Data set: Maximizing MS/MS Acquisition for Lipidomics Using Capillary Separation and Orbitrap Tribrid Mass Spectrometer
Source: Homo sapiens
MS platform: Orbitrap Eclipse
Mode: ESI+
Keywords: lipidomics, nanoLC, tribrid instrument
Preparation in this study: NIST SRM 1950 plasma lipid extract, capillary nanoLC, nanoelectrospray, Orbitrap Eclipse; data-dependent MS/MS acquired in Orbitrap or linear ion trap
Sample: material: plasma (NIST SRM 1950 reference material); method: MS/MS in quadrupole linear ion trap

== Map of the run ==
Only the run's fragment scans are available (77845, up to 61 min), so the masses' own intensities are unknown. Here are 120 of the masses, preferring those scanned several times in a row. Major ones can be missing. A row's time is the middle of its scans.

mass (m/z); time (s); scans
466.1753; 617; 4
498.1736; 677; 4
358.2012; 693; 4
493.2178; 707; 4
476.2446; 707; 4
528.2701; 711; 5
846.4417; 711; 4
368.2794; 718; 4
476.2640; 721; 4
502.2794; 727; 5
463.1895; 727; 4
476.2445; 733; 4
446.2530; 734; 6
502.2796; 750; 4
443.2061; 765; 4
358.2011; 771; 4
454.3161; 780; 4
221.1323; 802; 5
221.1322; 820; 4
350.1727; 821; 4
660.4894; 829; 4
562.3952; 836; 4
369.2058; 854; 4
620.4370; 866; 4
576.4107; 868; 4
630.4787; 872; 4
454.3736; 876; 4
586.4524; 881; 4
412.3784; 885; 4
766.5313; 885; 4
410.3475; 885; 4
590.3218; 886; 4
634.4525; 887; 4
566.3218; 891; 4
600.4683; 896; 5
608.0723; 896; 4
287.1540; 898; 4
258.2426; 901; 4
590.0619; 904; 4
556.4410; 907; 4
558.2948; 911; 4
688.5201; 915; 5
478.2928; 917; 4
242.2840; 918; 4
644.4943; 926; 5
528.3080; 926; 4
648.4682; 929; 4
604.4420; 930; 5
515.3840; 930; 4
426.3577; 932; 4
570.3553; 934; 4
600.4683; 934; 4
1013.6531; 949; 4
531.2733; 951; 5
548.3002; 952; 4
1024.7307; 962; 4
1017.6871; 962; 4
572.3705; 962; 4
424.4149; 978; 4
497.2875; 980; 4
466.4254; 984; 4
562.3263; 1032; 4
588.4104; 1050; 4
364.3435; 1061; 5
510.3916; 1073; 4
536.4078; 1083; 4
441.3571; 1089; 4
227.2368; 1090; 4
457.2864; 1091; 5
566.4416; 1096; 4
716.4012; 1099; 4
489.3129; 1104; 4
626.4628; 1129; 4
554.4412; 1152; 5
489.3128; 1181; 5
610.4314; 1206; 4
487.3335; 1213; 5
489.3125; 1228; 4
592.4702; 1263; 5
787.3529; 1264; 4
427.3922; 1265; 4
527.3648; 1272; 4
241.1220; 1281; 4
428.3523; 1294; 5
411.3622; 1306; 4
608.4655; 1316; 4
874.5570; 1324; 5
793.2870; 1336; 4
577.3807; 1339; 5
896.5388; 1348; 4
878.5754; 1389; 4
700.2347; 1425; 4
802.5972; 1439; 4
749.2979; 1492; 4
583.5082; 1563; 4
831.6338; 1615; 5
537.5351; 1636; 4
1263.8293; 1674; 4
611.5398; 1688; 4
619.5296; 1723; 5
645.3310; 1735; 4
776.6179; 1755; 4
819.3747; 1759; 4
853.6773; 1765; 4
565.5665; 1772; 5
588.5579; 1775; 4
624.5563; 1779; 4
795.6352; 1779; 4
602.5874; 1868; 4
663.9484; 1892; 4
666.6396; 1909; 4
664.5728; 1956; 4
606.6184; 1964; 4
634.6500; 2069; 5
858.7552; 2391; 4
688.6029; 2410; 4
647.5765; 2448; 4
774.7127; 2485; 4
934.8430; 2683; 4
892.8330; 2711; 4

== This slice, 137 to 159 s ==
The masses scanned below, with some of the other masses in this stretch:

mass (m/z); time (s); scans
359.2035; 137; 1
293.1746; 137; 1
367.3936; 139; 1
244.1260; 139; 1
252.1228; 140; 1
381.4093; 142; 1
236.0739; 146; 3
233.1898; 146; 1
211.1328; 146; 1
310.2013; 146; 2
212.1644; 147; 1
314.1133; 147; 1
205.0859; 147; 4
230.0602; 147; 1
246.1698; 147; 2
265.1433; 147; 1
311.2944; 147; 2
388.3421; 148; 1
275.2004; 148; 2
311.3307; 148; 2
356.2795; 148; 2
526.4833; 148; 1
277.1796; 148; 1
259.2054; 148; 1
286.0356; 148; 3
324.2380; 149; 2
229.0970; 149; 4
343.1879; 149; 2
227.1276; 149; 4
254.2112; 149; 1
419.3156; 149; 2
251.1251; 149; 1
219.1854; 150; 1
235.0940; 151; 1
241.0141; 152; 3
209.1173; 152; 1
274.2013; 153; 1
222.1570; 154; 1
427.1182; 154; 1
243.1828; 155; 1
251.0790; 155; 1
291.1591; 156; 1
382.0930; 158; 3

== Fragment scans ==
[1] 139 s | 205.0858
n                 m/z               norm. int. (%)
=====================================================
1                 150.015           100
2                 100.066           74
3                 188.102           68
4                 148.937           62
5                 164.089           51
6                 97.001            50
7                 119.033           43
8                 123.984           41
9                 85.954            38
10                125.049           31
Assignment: Ion formula probably C12H13O3+. Some main peaks are unassigned, so the spectrum may be mixed.

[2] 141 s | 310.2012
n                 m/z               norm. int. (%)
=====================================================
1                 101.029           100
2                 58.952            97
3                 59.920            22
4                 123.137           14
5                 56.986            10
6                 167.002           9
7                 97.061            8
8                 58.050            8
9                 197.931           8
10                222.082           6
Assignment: Ion formula probably C17H28NO4+. Some main peaks are unassigned, so the spectrum may be mixed.

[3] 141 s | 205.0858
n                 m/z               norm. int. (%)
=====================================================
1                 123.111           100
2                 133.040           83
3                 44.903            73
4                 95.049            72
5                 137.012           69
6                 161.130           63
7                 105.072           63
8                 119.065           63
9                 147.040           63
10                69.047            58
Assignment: Ion formula probably C12H13O3+. Some main peaks are unassigned, so the spectrum may be mixed.

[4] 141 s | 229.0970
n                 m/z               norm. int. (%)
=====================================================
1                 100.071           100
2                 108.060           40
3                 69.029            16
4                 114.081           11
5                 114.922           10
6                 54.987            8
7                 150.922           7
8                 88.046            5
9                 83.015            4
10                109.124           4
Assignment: Ion formula probably C13H13N2O2+. This scan alone may not settle the call. Some main peaks are unassigned, so the spectrum may be mixed.

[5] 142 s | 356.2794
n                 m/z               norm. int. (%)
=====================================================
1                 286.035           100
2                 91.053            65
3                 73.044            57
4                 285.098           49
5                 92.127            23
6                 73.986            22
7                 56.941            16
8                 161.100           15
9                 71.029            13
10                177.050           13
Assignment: Ion formula probably C20H38NO4+. This scan alone may not settle the call. Some main peaks are unassigned, so the spectrum may be mixed.

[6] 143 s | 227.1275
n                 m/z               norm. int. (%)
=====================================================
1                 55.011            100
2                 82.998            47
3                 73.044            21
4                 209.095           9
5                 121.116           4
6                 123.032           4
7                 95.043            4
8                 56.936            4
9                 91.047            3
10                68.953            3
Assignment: Ion formula C12H19O4+; adduct and structure open. This scan alone may not settle the call. Some main peaks are unassigned, so the spectrum may be mixed.

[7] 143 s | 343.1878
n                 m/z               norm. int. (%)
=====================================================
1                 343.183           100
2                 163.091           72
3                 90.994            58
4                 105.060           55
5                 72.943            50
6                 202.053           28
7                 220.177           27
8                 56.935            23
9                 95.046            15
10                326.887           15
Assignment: Not annotated.

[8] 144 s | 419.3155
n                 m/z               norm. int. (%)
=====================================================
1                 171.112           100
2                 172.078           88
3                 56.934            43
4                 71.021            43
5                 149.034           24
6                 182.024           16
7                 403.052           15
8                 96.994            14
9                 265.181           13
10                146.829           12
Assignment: Ion formula probably C26H43O4+. Some main peaks are unassigned, so the spectrum may be mixed.

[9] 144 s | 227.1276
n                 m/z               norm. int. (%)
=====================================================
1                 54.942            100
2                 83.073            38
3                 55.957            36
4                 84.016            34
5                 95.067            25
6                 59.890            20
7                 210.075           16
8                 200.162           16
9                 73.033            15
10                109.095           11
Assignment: Ion formula C12H19O4+; adduct and structure open. This scan alone may not settle the call. Some main peaks are unassigned, so the spectrum may be mixed.

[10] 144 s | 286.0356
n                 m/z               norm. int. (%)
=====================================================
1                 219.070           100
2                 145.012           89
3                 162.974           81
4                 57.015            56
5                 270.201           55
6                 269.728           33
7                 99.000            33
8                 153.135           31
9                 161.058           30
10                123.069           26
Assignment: No confident match or formula.

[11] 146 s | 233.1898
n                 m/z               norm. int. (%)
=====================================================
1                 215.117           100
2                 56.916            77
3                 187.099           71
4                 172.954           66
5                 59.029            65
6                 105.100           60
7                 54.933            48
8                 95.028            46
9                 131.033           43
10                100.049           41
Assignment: Ion formula probably C16H25O+. Some main peaks are unassigned, so the spectrum may be mixed.

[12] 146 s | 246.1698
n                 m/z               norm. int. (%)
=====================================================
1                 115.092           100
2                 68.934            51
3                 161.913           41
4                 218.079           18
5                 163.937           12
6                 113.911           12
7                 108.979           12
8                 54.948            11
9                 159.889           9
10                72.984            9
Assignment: Ion formula probably C12H24NO4+. Some main peaks are unassigned, so the spectrum may be mixed.

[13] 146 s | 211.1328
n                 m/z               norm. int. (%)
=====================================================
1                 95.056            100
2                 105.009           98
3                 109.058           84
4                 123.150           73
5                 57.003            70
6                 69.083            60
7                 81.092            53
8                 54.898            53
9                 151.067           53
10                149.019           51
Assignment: Ion formula probably C12H19O3+. Some main peaks are unassigned, so the spectrum may be mixed.

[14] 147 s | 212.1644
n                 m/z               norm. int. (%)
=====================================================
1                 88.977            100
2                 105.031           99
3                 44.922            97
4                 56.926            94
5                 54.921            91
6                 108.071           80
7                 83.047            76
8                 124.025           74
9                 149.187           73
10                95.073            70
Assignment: Ion formula probably C12H22NO2+.

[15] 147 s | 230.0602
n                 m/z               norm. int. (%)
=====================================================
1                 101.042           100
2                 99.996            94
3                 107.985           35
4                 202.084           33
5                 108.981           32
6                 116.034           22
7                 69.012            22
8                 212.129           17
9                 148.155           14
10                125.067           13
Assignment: Not annotated.

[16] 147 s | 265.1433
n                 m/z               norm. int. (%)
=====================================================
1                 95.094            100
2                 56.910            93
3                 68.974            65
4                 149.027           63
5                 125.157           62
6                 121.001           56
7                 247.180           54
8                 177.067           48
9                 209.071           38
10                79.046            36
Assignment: Ion formula probably C15H21O4+. Some main peaks are unassigned, so the spectrum may be mixed.

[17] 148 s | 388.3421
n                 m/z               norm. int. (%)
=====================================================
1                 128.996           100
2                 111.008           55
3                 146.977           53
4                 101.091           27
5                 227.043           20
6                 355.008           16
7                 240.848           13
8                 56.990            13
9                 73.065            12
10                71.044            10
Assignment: Ion formula probably C22H46NO4+. Some main peaks are unassigned, so the spectrum may be mixed.

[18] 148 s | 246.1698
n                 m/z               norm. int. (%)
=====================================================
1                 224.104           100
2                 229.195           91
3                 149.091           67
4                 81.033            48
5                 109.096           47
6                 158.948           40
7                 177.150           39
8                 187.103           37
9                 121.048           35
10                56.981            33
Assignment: Ion formula probably C12H24NO4+. Some main peaks are unassigned, so the spectrum may be mixed.

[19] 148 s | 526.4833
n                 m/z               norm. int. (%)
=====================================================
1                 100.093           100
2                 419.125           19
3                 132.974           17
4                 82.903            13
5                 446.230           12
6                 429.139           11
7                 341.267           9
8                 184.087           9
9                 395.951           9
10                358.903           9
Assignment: Ion formula probably C32H64NO4+. Some main peaks are unassigned, so the spectrum may be mixed.

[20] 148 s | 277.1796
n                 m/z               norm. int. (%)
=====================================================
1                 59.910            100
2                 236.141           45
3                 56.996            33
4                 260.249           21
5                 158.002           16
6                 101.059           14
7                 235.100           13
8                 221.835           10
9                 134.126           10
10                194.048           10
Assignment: Ion formula probably C17H25O3+. Some main peaks are unassigned, so the spectrum may be mixed.

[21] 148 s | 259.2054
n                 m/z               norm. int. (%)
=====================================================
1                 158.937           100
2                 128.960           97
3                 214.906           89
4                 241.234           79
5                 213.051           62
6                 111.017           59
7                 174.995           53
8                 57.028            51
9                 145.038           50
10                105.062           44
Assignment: Unknown.

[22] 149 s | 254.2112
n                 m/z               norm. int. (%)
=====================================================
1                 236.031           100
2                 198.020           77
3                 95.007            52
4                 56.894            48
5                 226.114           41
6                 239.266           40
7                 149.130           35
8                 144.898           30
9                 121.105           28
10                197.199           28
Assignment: Ion formula probably C15H28NO2+. Some main peaks are unassigned, so the spectrum may be mixed.

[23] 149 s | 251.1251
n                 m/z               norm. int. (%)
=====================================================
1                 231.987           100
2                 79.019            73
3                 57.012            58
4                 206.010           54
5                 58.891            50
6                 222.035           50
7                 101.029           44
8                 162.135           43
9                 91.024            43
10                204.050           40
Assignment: Unknown.

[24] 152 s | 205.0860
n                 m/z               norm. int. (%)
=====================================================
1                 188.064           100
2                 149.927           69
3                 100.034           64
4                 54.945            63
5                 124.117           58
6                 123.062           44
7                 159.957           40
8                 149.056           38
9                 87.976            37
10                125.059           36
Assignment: Ion formula probably C12H13O3+. This scan alone may not settle the call. Some main peaks are unassigned, so the spectrum may be mixed.

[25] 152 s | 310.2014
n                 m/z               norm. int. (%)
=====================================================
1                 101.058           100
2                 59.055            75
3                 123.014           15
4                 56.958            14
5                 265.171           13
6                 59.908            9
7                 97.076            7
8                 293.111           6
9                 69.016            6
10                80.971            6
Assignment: Ion formula probably C17H28NO4+. Some main peaks are unassigned, so the spectrum may be mixed.

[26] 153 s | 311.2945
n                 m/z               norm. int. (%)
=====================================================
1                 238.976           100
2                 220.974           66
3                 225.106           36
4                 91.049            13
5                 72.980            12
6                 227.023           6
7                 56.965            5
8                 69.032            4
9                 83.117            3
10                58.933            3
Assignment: Ion formula probably C20H39O2+. Some main peaks are unassigned, so the spectrum may be mixed.

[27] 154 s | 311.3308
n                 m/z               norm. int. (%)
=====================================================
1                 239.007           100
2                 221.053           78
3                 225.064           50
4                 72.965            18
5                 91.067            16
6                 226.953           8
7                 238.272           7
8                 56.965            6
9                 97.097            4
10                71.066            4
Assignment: Reads as siloxane background ion. This scan alone may not settle the call.

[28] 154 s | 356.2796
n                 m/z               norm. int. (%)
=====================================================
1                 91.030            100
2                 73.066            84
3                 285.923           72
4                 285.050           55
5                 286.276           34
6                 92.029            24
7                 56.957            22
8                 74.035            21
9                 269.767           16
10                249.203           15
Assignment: Ion formula probably C20H38NO4+. Some main peaks are unassigned, so the spectrum may be mixed.

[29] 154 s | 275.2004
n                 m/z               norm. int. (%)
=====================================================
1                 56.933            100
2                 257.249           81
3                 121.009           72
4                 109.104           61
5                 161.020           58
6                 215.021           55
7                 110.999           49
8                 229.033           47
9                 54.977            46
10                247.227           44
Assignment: No annotation.

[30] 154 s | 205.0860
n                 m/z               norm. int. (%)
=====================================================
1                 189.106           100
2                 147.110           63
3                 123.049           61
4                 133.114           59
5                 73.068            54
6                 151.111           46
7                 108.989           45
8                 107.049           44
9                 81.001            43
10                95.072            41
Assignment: Ion formula probably C12H13O3+. Some main peaks are unassigned, so the spectrum may be mixed.

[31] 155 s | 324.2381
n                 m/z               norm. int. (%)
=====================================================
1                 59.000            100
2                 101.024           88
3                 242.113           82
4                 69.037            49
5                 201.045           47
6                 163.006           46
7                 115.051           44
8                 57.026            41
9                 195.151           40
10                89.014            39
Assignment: No confident match or formula.

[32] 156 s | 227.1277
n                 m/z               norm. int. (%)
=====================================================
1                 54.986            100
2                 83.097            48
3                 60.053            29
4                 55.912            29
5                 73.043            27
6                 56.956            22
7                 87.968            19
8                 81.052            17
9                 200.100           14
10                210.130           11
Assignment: Ion formula probably C12H19O4+. Some main peaks are unassigned, so the spectrum may be mixed.

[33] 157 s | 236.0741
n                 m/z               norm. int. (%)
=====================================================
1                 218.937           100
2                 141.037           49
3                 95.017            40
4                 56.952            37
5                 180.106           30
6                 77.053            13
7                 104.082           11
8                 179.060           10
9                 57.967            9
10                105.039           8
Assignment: Ion formula C12H14NO2S+; adduct and structure open. This scan alone may not settle the call.

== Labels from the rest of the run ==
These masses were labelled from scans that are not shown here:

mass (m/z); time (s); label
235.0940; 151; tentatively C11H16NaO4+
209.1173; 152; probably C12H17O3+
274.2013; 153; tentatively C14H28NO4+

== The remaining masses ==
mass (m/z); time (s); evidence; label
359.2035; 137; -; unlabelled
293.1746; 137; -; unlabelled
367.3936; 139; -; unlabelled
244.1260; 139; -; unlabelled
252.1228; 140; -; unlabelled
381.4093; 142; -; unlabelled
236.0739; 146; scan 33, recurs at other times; probably C12H14NO2S+ (perhaps background, or a peak's tail)
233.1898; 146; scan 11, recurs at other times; tentatively C16H25O+ (the spectrum may be mixed) (perhaps background, or a peak's tail)
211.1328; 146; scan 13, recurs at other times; tentatively C12H19O3+ (the spectrum may be mixed) (perhaps background, or a peak's tail)
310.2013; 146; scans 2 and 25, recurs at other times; tentatively C17H28NO4+ (the spectrum may be mixed) (perhaps background, or a peak's tail)
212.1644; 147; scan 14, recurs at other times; tentatively C12H22NO2+ (perhaps background, or a peak's tail)
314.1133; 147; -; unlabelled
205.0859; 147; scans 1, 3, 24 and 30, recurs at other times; tentatively C12H13O3+ (the spectrum may be mixed) (perhaps background, or a peak's tail)
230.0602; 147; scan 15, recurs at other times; unlabelled (perhaps background, or a peak's tail)
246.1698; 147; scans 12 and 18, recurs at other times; tentatively C12H24NO4+ (the spectrum may be mixed) (perhaps background, or a peak's tail)
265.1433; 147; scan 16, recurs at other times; tentatively C15H21O4+ (the spectrum may be mixed) (perhaps background, or a peak's tail)
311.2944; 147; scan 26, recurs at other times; tentatively C20H39O2+ (the spectrum may be mixed) (perhaps background, or a peak's tail)
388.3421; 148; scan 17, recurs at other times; tentatively C22H46NO4+ (the spectrum may be mixed) (perhaps background, or a peak's tail)
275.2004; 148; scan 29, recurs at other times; unlabelled (perhaps background, or a peak's tail)
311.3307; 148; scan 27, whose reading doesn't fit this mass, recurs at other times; unlabelled (perhaps background, or a peak's tail)
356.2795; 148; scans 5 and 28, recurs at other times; tentatively C20H38NO4+ (the spectrum may be mixed) (perhaps background, or a peak's tail)
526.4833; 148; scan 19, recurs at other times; tentatively C32H64NO4+ (the spectrum may be mixed) (perhaps background, or a peak's tail)
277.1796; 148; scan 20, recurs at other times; tentatively C17H25O3+ (the spectrum may be mixed) (perhaps background, or a peak's tail)
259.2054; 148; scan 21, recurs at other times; unlabelled (perhaps background, or a peak's tail)
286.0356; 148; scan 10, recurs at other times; unlabelled (perhaps background, or a peak's tail)
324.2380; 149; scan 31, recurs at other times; unlabelled (perhaps background, or a peak's tail)
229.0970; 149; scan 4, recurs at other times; tentatively C13H13N2O2+ (the spectrum may be mixed) (perhaps background, or a peak's tail)
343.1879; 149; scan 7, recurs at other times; unlabelled (perhaps background, or a peak's tail)
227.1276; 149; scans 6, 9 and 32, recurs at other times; probably C12H19O4+ (the spectrum may be mixed) (perhaps background, or a peak's tail)
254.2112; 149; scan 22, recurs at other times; tentatively C15H28NO2+ (the spectrum may be mixed) (perhaps background, or a peak's tail)
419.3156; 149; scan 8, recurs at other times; tentatively C26H43O4+ (the spectrum may be mixed) (perhaps background, or a peak's tail)
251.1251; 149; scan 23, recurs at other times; unlabelled (perhaps background, or a peak's tail)
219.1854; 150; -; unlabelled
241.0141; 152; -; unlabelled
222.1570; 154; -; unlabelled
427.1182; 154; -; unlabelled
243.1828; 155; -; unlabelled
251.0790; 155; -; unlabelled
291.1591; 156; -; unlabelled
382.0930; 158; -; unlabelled